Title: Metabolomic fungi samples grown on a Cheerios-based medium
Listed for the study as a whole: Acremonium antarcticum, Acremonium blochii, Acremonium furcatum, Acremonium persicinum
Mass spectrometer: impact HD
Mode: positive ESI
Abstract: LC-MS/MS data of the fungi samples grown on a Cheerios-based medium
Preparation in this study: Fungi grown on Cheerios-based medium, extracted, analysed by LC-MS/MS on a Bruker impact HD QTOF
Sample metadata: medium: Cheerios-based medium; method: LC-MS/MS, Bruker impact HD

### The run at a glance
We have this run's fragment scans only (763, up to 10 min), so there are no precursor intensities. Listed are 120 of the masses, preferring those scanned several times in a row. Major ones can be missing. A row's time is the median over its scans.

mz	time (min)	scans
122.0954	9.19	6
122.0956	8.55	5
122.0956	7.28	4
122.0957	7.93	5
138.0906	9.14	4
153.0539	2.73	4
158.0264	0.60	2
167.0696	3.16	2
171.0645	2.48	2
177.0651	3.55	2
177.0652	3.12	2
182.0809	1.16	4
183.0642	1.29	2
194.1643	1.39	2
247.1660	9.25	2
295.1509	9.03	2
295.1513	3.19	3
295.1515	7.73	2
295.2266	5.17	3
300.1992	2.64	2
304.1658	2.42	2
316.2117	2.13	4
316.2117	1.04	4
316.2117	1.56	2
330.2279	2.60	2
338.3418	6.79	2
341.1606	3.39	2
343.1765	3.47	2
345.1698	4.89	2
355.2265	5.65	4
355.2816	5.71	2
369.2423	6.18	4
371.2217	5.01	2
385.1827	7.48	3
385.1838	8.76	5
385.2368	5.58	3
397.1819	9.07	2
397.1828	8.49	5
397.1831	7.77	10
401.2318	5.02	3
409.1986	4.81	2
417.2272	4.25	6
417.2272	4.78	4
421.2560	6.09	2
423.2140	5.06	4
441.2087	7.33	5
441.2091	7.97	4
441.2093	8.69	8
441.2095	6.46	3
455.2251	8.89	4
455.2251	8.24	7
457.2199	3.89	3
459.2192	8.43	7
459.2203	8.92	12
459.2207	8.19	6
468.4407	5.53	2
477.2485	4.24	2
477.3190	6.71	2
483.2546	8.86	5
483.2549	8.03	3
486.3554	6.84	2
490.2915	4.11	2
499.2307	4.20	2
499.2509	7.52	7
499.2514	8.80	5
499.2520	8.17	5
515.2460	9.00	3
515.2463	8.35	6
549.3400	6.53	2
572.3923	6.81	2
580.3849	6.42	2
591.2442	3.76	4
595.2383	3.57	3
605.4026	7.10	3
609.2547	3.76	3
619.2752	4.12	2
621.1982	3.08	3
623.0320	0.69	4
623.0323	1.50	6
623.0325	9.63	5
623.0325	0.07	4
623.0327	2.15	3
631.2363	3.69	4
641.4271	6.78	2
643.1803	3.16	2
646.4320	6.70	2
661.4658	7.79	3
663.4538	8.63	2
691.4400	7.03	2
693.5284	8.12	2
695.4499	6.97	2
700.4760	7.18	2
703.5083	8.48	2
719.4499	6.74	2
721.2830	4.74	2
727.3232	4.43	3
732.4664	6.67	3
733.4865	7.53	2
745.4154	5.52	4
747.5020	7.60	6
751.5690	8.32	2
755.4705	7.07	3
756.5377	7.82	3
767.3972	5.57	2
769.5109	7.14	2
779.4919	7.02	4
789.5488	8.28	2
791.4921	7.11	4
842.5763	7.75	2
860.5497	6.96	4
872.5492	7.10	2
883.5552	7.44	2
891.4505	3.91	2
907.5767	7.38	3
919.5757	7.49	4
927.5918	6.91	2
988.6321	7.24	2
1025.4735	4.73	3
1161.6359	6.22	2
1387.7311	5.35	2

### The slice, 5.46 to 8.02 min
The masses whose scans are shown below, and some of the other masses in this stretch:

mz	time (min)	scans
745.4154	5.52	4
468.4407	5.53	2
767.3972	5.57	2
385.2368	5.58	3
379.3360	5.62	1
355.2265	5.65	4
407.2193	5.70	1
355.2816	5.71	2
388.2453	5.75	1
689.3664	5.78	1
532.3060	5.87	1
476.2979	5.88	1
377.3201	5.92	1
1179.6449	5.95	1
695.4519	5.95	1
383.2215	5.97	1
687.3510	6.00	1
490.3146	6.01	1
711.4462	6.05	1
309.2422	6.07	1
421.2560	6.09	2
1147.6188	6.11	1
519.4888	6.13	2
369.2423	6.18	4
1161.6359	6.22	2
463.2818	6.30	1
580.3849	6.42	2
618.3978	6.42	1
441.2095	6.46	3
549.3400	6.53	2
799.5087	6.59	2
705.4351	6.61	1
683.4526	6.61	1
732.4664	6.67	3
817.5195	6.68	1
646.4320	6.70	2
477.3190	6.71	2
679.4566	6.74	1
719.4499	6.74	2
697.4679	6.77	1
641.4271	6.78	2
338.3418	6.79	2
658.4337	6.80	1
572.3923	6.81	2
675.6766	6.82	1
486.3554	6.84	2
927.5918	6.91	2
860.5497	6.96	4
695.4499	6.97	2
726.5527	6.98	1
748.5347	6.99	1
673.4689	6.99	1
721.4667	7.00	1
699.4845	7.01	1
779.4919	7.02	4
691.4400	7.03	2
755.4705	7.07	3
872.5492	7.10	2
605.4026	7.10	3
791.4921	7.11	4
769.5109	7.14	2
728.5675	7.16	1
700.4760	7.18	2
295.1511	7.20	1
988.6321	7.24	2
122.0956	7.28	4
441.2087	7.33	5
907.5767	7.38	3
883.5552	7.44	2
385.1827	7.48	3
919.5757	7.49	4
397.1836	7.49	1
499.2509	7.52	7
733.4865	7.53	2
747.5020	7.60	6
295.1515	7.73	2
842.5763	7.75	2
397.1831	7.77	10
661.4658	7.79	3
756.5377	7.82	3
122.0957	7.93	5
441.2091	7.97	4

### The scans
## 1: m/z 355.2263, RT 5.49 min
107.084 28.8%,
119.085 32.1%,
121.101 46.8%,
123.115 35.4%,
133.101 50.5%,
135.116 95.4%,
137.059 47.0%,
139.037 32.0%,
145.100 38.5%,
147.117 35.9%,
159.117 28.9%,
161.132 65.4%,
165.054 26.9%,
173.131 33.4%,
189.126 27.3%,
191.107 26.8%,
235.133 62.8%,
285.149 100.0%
Ion formula probably C23H31O3+.
Peak assignments: 235.133 = C14H19O3+; 189.126 = C13H17O+; 173.131 = C13H17+; 165.054 = C9H9O3+; 161.132 = C12H17+; 147.117 = C11H15+; 145.100 = C11H13+; 137.059 = C8H9O2+; 135.116 = C10H15+; 133.101 = C10H13+; 123.115 = C9H15+; 121.101 = C9H13+; 119.085 = C9H11+

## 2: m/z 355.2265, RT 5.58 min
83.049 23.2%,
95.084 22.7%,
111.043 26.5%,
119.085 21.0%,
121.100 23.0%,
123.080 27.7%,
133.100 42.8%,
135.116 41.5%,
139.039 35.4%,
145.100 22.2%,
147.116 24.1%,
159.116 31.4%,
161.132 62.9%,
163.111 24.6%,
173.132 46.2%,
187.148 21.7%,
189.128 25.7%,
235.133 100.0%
Ion formula probably C23H31O3+.
Peak assignments: 235.133 = C14H19O3+; 187.148 = C14H19+; 173.132 = C13H17+; 163.111 = C11H15O+; 161.132 = C12H17+; 159.116 = C12H15+; 147.116 = C11H15+; 145.100 = C11H13+; 139.039 = C7H7O3+; 135.116 = C10H15+; 133.100 = C10H13+; 119.085 = C9H11+; 111.043 = C6H7O2+; 95.084 = C7H11+; 83.049 = C5H7O+

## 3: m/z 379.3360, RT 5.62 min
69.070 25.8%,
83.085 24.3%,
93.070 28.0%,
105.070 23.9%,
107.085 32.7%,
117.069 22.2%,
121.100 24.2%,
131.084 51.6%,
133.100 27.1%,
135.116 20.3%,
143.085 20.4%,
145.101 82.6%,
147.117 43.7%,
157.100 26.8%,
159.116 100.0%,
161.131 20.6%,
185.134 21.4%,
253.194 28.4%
Ion formula C28H43+; adduct and structure open. Class: Steroids and steroid derivatives.
Peak assignments: 253.194 = C19H25+; 161.131 = C12H17+; 159.116 = C12H15+; 157.100 = C12H13+; 147.117 = C11H15+; 145.101 = C11H13+; 143.085 = C11H11+; 135.116 = C10H15+; 133.100 = C10H13+; 121.100 = C9H13+; 117.069 = C9H9+; 107.085 = C8H11+; 105.070 = C8H9+; 93.070 = C7H9+; 83.085 = C6H11+; 69.070 = C5H9+

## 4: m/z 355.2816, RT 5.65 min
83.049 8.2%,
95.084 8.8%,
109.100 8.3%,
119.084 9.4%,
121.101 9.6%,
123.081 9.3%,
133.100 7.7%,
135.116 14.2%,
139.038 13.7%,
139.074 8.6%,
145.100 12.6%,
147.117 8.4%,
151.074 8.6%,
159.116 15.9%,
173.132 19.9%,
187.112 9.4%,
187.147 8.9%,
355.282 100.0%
By mass alone: 139.038 C7H7O3+, 135.116 C10H15+, 121.101 C9H13+, 83.049 C5H7O+.

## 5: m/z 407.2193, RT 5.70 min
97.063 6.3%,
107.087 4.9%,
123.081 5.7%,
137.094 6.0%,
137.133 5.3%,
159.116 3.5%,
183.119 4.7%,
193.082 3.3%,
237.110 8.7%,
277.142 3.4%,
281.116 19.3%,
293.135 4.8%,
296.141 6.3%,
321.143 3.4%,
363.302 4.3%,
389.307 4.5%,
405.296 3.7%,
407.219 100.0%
By mass alone: 159.116 C12H15+.

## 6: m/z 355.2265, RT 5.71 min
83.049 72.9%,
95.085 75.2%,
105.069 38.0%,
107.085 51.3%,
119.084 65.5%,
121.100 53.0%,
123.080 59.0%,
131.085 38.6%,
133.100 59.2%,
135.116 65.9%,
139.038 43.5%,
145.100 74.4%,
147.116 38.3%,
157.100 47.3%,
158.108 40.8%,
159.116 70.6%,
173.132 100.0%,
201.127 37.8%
Ion formula C23H31O3+; adduct and structure open.
Peak assignments: 201.127 = C14H17O+; 173.132 = C13H17+; 159.116 = C12H15+; 158.108 = C12H14+•; 157.100 = C12H13+; 147.116 = C11H15+; 145.100 = C11H13+; 139.038 = C7H7O3+; 135.116 = C10H15+; 133.100 = C10H13+; 131.085 = C10H11+; 121.100 = C9H13+; 119.084 = C9H11+; 107.085 = C8H11+; 105.069 = C8H9+; 95.085 = C7H11+; 83.049 = C5H7O+

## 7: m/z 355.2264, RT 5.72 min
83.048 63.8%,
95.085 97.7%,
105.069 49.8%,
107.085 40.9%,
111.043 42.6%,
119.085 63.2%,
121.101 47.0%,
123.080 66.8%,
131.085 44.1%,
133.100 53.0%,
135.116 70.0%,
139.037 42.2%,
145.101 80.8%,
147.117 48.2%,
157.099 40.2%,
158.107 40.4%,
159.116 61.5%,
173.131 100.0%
Ion formula C23H31O3+; adduct and structure open.
Peak assignments: 173.131 = C13H17+; 159.116 = C12H15+; 147.117 = C11H15+; 145.101 = C11H13+; 135.116 = C10H15+; 133.100 = C10H13+; 131.085 = C10H11+; 121.101 = C9H13+; 119.085 = C9H11+; 111.043 = C6H7O2+; 107.085 = C8H11+; 105.069 = C8H9+; 95.085 = C7H11+; 83.048 = C5H7O+

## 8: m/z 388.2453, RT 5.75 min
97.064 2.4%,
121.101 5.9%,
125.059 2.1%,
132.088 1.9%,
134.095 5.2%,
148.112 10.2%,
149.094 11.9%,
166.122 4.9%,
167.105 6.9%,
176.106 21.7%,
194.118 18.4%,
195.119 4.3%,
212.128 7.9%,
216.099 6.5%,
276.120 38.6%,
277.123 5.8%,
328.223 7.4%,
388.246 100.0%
Ion formula C21H35NNaO4+; adduct and structure open. Another ion of the same compound would help confirm this.
Peak assignments: 388.246 = precursor; 328.223 = C19H31NNaO2+ (loss of C2H4O2); 276.120 = C13H19NNaO4+; 216.099 = C11H15NNaO2+; 212.128 = C11H18NO3+; 194.118 = C11H16NO2+; 176.106 = C11H14NO+; 167.105 = C10H15O2+; 166.122 = C10H16NO+; 148.112 = C10H14N+; 125.059 = C7H9O2+; 121.101 = C9H13+; 97.064 = C6H9O+

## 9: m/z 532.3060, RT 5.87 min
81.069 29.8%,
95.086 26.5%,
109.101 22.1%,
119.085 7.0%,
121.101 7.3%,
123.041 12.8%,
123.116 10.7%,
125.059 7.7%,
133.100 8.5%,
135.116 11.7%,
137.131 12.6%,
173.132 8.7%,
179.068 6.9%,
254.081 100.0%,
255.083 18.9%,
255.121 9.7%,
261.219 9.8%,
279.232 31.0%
By mass alone: 173.132 C13H17+, 135.116 C10H15+, 125.059 C7H9O2+, 121.101 C9H13+, 119.085 C9H11+, 109.101 C8H13+, 95.086 C7H11+, 81.069 C6H9+.

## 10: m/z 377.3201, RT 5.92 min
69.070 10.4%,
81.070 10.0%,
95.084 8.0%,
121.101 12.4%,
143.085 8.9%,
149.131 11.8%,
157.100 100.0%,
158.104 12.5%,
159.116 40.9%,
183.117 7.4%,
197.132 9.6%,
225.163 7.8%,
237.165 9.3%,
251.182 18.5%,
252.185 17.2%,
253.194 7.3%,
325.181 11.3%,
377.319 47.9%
Ion formula C28H41+; adduct and structure open.
Peak assignments: 377.319 = precursor; 253.194 = C19H25+; 225.163 = C17H21+; 197.132 = C15H17+; 183.117 = C14H15+; 159.116 = C12H15+; 157.100 = C12H13+; 143.085 = C11H11+; 121.101 = C9H13+; 95.084 = C7H11+; 81.070 = C6H9+; 69.070 = C5H9+

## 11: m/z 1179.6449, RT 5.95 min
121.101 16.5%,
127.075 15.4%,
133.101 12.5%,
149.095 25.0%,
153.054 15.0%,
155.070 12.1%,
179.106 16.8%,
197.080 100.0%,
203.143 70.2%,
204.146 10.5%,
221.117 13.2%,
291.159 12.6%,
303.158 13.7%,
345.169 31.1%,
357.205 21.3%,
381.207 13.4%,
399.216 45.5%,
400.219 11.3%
By mass alone: 155.070 C8H11O3+, 153.054 C8H9O3+, 149.095 C10H13O+, 133.101 C10H13+, 127.075 C7H11O2+, 121.101 C9H13+.

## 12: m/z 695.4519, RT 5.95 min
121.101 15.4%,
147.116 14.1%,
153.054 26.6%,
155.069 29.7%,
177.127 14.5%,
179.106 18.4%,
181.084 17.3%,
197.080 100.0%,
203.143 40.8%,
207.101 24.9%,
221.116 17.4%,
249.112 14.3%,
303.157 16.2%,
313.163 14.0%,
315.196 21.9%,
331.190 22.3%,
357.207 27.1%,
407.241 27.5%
By mass alone: 153.054 C8H9O3+, 121.101 C9H13+.

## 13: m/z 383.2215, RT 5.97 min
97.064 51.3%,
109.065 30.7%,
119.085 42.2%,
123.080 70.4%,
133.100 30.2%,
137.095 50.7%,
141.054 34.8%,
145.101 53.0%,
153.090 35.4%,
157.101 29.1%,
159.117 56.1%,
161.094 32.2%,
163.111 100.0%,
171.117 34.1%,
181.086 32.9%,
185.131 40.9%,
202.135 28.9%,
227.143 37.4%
Ion formula C24H31O4+; adduct and structure open.
Peak assignments: 227.143 = C16H19O+; 185.131 = C14H17+; 181.086 = C10H13O3+; 171.117 = C13H15+; 163.111 = C11H15O+; 159.117 = C12H15+; 157.101 = C12H13+; 153.090 = C9H13O2+; 145.101 = C11H13+; 141.054 = C7H9O3+; 137.095 = C9H13O+; 133.100 = C10H13+; 119.085 = C9H11+; 109.065 = C7H9O+; 97.064 = C6H9O+

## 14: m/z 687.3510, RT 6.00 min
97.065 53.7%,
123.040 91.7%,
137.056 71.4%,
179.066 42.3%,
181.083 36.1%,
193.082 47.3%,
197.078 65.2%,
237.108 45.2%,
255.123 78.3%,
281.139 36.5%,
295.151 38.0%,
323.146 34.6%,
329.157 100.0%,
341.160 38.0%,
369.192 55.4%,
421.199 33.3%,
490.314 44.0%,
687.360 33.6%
By mass alone: 97.065 C6H9O+.

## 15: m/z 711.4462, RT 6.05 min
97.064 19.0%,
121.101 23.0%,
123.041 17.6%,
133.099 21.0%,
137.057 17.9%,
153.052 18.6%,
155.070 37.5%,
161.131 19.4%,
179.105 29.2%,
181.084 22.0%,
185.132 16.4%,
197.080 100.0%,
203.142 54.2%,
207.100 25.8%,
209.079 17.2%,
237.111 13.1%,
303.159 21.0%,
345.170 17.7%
By mass alone: 121.101 C9H13+, 97.064 C6H9O+.

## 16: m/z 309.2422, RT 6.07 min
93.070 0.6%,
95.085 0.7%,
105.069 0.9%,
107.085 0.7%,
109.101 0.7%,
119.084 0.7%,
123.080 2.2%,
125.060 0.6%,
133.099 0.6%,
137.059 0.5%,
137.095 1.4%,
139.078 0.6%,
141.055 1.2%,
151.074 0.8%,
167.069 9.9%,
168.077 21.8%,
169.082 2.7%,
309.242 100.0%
Ion C19H33O3+, likely [M+H]+ of C19H32O3; structure open.
Peak assignments: 309.242 = precursor; 168.077 = C9H12O3+•; 167.069 = C9H11O3+; 141.055 = C7H9O3+; 137.095 = C9H13O+; 105.069 = C8H9+

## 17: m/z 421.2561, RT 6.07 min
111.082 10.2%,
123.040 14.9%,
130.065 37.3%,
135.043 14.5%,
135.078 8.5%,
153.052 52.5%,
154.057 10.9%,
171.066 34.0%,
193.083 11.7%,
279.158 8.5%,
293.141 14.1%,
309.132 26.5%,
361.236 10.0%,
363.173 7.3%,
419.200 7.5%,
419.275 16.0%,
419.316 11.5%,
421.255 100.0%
Ion formula probably C22H38NaO6+. This scan alone may not settle the call.

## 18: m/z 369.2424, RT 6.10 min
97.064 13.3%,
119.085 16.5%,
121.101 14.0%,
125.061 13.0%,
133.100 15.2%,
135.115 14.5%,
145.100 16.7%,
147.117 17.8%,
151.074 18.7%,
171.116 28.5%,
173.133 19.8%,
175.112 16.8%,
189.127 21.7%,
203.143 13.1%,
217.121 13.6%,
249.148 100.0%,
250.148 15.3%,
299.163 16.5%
Ion formula probably C24H33O3+.
Peak assignments: 299.163 = C19H23O3+ (loss of C5H10); 249.148 = C15H21O3+; 217.121 = C14H17O2+; 203.143 = C14H19O+; 189.127 = C13H17O+; 175.112 = C12H15O+; 171.116 = C13H15+; 151.074 = C9H11O2+; 147.117 = C11H15+; 145.100 = C11H13+; 133.100 = C10H13+; 121.101 = C9H13+; 119.085 = C9H11+; 97.064 = C6H9O+

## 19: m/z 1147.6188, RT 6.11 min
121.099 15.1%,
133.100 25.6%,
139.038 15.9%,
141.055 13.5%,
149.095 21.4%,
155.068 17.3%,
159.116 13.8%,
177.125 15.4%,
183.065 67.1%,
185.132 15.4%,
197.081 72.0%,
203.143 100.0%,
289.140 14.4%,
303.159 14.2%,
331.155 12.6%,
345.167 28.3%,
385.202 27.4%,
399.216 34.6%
By mass alone: 159.116 C12H15+, 139.038 C7H7O3+.

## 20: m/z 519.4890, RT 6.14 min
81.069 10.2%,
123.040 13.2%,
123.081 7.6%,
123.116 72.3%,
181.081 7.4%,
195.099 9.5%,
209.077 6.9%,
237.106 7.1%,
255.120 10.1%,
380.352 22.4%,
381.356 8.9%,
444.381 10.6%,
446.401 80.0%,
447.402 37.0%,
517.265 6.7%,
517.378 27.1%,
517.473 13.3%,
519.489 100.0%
Ion formula probably C33H63N2O2+. This scan alone may not settle the call.

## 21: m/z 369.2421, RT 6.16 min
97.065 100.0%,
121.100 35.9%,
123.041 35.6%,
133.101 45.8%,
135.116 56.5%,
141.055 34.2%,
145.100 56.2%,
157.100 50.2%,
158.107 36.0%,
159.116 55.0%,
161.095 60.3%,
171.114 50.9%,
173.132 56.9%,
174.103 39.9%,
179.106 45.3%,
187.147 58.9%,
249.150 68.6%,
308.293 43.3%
Ion formula probably C24H33O3+.
Peak assignments: 187.147 = C14H19+; 179.106 = C11H15O2+; 174.103 = C12H14O+•; 173.132 = C13H17+; 161.095 = C11H13O+; 159.116 = C12H15+; 157.100 = C12H13+; 145.100 = C11H13+; 141.055 = C7H9O3+; 135.116 = C10H15+; 133.101 = C10H13+; 121.100 = C9H13+; 97.065 = C6H9O+

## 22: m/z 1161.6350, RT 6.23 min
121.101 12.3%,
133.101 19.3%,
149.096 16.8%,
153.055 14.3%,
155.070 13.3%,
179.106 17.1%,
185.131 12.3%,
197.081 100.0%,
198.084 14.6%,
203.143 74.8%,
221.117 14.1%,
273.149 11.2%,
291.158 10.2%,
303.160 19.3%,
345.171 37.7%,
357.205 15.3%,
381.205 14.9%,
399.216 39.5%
By mass alone: 155.070 C8H11O3+, 149.096 C10H13O+, 121.101 C9H13+.

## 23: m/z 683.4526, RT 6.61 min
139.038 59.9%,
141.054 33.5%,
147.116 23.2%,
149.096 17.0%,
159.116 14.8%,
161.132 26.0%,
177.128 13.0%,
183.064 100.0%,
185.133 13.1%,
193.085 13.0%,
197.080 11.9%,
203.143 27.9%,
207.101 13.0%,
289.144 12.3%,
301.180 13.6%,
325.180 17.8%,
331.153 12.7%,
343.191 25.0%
By mass alone: 161.132 C12H17+, 159.116 C12H15+, 149.096 C10H13O+, 147.116 C11H15+, 141.054 C7H9O3+, 139.038 C7H7O3+.

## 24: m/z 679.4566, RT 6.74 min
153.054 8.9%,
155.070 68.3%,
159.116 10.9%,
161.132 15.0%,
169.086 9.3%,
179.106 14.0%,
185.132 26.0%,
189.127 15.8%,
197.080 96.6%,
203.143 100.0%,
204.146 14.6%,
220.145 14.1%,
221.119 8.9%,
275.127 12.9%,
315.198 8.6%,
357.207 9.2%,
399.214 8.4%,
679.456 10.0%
By mass alone: 169.086 C9H13O3+, 159.116 C12H15+, 155.070 C8H11O3+, 153.054 C8H9O3+.

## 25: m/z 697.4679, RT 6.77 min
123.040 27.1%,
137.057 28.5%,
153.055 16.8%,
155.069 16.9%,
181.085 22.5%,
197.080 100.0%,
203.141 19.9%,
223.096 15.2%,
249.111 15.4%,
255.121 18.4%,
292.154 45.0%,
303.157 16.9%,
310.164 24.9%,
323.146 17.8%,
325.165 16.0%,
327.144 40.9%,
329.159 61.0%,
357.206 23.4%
By mass alone: 155.069 C8H11O3+.

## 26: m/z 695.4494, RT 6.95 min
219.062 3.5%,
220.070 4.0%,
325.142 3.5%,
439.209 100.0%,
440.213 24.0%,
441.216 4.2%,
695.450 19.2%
Ion C40H64NaO8+, likely [M+Na]+ of C40H64O8; structure open.

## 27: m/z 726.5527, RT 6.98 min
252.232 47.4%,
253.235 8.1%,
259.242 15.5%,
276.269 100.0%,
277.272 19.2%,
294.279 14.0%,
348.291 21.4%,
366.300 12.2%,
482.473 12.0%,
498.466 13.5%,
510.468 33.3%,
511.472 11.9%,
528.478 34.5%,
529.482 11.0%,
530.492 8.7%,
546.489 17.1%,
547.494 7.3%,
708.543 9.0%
Ion formula C41H76NO9+; adduct and structure open.

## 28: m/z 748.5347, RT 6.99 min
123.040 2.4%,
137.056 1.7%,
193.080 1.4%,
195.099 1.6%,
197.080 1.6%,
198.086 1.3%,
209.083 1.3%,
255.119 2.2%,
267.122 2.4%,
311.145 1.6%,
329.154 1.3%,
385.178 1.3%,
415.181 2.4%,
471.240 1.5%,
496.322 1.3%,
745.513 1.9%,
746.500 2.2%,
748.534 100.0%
Likely the lipid HexCer 35:3;O3 (C41H75NO9, [M+Na]+). Another ion of the same compound would help confirm this.
Peak assignments: 748.534 = precursor; 496.322 = C25H47NNaO7+; 311.145 = C14H24NaO6+; 267.122 = C14H19O5+; 255.119 = C11H20NaO5+; 209.083 = C14H11NO+•; 137.056 = C6H10NaO2+

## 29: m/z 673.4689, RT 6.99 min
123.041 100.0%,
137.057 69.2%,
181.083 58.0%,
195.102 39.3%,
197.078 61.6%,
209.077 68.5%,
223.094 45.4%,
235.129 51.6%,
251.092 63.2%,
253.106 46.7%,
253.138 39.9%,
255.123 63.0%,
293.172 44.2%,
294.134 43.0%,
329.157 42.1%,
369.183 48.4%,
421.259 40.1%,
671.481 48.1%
Comes out with scan 26, and together they fit one molecule, C40H64O8, as [M+Na]+ there and [M+H]+ here. That would make the ion C40H65O8+.

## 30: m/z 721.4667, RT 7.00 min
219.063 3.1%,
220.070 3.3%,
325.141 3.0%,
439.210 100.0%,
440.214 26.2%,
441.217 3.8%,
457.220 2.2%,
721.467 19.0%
Ion formula probably C44H65O8+.
Peak assignments: 721.467 = precursor; 439.210 = C26H31O6+

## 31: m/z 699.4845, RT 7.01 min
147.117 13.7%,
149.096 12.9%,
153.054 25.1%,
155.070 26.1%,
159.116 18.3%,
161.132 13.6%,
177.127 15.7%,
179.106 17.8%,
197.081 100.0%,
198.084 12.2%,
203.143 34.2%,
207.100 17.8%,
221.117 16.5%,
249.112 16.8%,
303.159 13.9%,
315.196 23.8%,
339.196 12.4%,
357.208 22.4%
By mass alone: 161.132 C12H17+, 159.116 C12H15+, 155.070 C8H11O3+, 153.054 C8H9O3+, 149.096 C10H13O+, 147.117 C11H15+.

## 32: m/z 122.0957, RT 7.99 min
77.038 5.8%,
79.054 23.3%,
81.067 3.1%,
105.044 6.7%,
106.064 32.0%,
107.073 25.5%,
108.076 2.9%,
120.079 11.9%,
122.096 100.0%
Ion formula C8H12N+; adduct and structure open.
Peak assignments: 122.096 = precursor; 107.073 = C7H9N+•; 106.064 = C7H8N+ (loss of CH4); 79.054 = C6H7+ (loss of C2H5N); 77.038 = C6H5+ (loss of C2H7N)

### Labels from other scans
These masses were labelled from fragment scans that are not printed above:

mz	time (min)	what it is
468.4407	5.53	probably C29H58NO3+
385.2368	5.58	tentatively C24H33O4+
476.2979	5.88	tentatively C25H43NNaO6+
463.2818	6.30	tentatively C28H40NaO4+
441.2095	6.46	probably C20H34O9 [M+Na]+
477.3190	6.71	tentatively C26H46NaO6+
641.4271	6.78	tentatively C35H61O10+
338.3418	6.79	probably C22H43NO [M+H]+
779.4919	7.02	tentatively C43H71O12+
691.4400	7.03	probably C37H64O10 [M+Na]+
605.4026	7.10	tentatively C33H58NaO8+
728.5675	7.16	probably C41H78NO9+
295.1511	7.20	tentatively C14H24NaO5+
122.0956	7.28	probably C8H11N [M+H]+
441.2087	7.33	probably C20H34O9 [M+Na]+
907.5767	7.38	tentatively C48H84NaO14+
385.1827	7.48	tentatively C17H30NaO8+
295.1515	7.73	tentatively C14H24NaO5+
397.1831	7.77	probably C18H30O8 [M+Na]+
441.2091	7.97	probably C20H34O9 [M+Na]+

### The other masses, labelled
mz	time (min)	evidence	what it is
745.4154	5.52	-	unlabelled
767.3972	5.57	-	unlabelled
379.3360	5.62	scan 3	C28H43+
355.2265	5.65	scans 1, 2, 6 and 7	tentatively C23H31O3+
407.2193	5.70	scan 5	unlabelled
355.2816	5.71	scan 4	unlabelled
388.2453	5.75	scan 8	probably C21H35NNaO4+
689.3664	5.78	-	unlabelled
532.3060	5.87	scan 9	unlabelled
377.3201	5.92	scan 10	C28H41+
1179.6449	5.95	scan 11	unlabelled
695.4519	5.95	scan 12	unlabelled
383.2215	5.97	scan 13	C24H31O4+
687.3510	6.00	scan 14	unlabelled
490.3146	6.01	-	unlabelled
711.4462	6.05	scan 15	unlabelled
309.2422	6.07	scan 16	probably C19H32O3 [M+H]+
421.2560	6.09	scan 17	tentatively C22H38NaO6+
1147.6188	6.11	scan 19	unlabelled
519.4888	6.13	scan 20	tentatively C33H63N2O2+
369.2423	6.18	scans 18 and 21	tentatively C24H33O3+
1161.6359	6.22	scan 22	unlabelled
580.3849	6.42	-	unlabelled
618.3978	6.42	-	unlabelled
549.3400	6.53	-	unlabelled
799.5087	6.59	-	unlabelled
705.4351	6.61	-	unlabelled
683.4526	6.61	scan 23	unlabelled
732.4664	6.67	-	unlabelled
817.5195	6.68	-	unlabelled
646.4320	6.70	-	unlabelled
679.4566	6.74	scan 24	unlabelled
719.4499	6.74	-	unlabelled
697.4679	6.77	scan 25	unlabelled
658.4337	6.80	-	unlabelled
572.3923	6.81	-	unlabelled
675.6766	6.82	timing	probably [2M+H]+ of the molecule that gives 338.3418 (C22H43NO)
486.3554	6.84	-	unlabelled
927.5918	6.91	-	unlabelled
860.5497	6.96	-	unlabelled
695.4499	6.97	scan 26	probably C40H64O8 [M+Na]+
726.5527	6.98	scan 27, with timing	probably [M+H]+ of the molecule that gives 748.5347 (likely HexCer 35:3;O3)
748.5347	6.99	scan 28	likely HexCer 35:3;O3, C41H75NO9 [M+Na]+
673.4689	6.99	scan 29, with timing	probably [M+H]+ of the molecule that gives 695.4499 (C40H64O8)
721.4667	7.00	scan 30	tentatively C44H65O8+
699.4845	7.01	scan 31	unlabelled
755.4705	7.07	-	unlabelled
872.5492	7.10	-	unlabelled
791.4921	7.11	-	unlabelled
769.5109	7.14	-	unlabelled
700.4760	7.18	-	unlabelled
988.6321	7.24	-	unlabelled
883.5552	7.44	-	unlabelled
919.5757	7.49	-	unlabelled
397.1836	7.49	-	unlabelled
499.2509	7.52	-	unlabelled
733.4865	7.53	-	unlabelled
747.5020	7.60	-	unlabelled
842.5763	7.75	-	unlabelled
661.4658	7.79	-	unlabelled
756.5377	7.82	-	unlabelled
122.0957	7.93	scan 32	C8H12N+

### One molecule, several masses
- At 6.79 min, 2 masses probably come from one molecule, C22H43NO: 338.3418 [M+H]+ and 675.6766 [2M+H]+.
- At 6.97 min, 2 masses probably come from one molecule, C40H64O8: 695.4499 [M+Na]+ and 673.4689 [M+H]+.
- At 6.99 min, 2 masses probably come from one molecule, likely HexCer 35:3;O3 (C41H75NO9): 748.5347 [M+Na]+ and 726.5527 [M+H]+.